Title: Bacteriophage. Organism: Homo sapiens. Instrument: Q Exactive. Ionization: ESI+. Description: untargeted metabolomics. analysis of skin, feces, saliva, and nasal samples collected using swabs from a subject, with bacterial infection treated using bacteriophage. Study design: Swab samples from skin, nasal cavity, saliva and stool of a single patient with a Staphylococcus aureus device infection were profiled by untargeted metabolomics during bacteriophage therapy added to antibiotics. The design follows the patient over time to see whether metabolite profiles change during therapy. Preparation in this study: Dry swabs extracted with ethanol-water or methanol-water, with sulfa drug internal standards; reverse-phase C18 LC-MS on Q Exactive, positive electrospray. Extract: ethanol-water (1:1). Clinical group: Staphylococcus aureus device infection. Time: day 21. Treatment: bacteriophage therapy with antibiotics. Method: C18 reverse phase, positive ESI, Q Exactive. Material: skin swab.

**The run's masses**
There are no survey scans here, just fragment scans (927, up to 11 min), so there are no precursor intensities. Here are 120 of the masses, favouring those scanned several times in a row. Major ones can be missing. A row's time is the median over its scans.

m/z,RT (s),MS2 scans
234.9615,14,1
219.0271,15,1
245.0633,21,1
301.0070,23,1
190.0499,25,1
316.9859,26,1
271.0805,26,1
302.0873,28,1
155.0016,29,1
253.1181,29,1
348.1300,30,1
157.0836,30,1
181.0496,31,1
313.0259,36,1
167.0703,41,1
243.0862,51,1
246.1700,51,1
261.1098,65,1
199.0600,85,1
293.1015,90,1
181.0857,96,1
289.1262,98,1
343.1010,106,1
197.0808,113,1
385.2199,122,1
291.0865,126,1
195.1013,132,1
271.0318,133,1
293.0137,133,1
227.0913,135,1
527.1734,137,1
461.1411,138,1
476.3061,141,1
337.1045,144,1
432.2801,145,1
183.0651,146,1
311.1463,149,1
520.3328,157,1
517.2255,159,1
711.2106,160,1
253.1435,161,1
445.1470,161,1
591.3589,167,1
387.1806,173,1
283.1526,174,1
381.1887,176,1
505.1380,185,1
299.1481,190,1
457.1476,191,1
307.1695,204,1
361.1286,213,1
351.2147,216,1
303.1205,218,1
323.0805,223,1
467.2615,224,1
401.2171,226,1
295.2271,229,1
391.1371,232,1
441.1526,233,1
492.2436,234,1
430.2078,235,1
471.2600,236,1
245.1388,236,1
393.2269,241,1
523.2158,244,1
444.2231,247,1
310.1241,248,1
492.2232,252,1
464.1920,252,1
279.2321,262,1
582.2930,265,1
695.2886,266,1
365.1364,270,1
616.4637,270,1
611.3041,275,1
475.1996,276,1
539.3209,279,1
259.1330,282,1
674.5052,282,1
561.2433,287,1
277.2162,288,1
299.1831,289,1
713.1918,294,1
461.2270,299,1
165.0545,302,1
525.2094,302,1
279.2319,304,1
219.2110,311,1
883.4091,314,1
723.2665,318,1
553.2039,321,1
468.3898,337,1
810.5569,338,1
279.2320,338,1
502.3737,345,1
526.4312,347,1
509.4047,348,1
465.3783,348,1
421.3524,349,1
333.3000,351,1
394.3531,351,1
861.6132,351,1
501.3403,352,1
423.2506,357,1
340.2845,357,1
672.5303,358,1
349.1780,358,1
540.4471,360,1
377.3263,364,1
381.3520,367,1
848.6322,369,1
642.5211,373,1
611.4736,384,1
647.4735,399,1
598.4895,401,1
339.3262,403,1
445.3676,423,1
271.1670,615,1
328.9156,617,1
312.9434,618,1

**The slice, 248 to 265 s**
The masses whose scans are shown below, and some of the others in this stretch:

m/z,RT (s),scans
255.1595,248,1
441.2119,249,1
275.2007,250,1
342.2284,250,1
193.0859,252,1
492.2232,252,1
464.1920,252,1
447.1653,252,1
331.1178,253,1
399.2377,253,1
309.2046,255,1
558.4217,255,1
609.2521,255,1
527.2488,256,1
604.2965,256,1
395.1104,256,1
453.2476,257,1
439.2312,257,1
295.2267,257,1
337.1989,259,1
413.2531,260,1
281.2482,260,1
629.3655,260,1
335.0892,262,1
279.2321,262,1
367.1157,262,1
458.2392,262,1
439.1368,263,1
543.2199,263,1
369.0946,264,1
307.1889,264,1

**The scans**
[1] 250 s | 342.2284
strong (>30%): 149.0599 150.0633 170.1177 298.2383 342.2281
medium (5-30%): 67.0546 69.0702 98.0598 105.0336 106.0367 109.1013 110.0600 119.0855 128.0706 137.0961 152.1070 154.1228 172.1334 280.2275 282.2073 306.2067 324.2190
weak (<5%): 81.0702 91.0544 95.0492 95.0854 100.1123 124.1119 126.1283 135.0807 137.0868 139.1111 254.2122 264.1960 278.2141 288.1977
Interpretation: Neutral losses: H2O to 324.2190, 2 H2O to 306.2067, CO2 to 298.2383. The ion is C18H32NO5+. A better scan would help confirm this.

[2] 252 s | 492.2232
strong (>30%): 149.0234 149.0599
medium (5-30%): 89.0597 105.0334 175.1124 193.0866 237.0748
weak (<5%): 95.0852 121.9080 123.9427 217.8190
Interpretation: Ion C25H34NO9+, likely [M+NH4]+ of C25H30O9; structure open.

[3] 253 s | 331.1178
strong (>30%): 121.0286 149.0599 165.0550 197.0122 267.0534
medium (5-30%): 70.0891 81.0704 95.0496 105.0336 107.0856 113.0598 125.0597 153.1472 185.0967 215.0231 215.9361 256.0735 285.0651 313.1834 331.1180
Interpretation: Ion C18H19O6+, likely [M+H]+ of C18H18O6; structure open.
Possible structures for C18H18O6 [M+H]+ (probability):
O=C(OCCOCCOC(=O)c1ccc(O)cc1)c1ccccc1 (in silico): 9%
O=C(OCCOCCOC(=O)c1ccccc1O)c1ccccc1 (in silico): 8%
other: 83%

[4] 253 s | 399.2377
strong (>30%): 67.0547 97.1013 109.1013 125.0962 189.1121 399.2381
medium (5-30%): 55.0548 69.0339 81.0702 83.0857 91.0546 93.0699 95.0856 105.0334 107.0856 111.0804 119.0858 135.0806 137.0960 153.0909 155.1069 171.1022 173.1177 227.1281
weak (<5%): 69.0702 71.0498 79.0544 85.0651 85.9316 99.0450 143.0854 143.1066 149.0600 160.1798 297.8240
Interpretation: Ion C21H35O7+, likely [M+H]+ of C21H34O7; structure open.

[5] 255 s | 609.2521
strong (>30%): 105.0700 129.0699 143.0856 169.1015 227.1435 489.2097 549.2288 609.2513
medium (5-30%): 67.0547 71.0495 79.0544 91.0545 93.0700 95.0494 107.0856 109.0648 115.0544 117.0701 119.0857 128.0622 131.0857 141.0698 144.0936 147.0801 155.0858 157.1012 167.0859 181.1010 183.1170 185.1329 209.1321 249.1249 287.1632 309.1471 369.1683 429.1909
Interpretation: Ion C28H42NaO13+, likely [M+Na]+ of C28H42O13; structure open.

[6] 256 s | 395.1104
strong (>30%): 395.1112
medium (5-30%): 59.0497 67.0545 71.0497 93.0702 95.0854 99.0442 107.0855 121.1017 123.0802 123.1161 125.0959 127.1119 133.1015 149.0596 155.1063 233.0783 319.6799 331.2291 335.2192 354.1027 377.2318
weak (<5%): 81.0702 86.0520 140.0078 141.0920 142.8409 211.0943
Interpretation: Ion C20H20NaO7+, likely [M+Na]+ of C20H20O7; structure open.

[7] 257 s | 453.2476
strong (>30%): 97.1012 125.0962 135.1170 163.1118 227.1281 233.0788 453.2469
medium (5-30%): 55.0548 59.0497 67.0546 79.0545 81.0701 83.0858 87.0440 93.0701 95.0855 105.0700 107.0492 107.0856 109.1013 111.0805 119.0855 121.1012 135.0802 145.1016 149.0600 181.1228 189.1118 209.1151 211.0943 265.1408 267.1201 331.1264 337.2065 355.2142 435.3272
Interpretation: Tentative composition C24H37O8+. Another ion of the same compound would help confirm this.

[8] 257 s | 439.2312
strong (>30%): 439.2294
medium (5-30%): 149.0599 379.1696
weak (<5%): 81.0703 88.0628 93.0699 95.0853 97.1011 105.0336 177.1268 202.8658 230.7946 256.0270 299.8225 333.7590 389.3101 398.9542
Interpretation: Ion C21H36NaO8+, likely [M+Na]+ of C21H36O8; structure open. A better scan would help confirm this.

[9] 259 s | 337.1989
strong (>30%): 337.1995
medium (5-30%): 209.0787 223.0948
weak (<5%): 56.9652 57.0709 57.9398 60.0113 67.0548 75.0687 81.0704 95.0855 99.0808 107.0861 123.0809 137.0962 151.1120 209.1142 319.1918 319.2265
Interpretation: Tentative composition C17H30NaO5+. A better scan would help confirm this.

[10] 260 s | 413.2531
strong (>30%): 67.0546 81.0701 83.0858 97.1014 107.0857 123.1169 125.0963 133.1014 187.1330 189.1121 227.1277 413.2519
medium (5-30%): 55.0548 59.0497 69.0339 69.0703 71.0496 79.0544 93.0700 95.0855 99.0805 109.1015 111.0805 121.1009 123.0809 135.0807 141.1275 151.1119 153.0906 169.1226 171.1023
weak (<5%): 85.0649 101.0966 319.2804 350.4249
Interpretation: Tentative composition C22H37O7+.

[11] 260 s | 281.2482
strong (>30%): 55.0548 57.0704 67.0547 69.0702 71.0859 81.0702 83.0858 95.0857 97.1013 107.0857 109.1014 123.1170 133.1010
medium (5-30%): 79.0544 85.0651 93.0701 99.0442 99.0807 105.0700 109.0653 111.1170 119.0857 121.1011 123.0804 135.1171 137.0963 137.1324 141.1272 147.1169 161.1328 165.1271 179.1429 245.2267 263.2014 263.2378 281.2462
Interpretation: Neutral losses: H2O to 263.2378, 2 H2O to 245.2267. Tentative composition C18H33O2+. A better scan would help confirm this.

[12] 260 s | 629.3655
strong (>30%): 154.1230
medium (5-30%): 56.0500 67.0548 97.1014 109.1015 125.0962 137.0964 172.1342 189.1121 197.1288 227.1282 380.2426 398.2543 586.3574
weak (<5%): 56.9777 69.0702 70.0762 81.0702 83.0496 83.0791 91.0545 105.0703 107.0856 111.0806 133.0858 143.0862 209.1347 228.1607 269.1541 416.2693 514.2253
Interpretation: Ion C31H53N2O11+, likely [M+H]+ of C31H52N2O11; structure open.

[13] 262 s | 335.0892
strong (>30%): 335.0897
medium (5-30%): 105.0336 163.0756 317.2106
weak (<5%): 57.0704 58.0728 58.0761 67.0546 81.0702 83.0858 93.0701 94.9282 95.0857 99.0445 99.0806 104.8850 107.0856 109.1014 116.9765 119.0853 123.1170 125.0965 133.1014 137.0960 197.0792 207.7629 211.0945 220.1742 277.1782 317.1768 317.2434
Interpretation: The ion is C18H16NaO5+. Another ion of the same compound would help confirm this.

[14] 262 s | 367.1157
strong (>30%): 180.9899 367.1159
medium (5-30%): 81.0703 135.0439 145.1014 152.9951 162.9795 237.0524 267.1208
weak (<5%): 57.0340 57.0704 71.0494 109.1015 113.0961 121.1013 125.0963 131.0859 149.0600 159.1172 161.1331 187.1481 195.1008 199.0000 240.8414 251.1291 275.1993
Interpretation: Small ions: 145.1014 C11H13+, 81.0703 C6H9+. Candidate ion formulas, none certain: C14H24O9P+ 0.80; C16H24KO7+ 0.09.

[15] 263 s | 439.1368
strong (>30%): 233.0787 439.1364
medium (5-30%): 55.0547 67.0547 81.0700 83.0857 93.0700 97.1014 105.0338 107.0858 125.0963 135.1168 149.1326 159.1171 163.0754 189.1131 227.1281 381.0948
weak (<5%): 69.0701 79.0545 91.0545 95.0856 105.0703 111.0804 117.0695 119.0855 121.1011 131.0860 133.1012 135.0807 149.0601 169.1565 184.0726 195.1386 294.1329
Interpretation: Ion C22H24NaO8+, likely [M+Na]+ of C22H24O8; structure open.

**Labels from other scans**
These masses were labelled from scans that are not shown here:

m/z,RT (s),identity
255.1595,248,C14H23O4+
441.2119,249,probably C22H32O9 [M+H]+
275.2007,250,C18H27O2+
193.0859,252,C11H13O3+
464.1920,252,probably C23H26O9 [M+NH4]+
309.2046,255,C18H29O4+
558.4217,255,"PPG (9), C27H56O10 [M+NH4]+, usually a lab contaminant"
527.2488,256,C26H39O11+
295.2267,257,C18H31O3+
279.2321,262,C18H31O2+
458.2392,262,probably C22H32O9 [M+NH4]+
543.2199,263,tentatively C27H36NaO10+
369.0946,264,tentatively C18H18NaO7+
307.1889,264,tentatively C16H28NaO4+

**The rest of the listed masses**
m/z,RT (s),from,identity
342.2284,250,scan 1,probably C18H32NO5+
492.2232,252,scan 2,probably C25H30O9 [M+NH4]+
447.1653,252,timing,probably [M+H]+ of the molecule that gives 464.1920 (C23H26O9)
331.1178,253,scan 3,probably C18H18O6 [M+H]+
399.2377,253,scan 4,probably C21H34O7 [M+H]+
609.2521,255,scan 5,probably C28H42O13 [M+Na]+
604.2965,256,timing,probably [M+NH4]+ of the molecule that gives 609.2521 (C28H42O13)
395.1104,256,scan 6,probably C20H20O7 [M+Na]+
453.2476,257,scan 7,tentatively C24H37O8+
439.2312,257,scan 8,probably C21H36O8 [M+Na]+
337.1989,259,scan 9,tentatively C17H30NaO5+
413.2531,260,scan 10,tentatively C22H37O7+
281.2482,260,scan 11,tentatively C18H33O2+
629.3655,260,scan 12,probably C31H52N2O11 [M+H]+
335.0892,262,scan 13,probably C18H16NaO5+
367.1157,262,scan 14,no label
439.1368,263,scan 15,probably C22H24O8 [M+Na]+

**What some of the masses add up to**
- At 252 s, 2 masses probably come from one molecule, C23H26O9: 464.1920 [M+NH4]+ and 447.1653 [M+H]+.
- At 255 s, 2 masses probably come from one molecule, C28H42O13: 609.2521 [M+Na]+ and 604.2965 [M+NH4]+.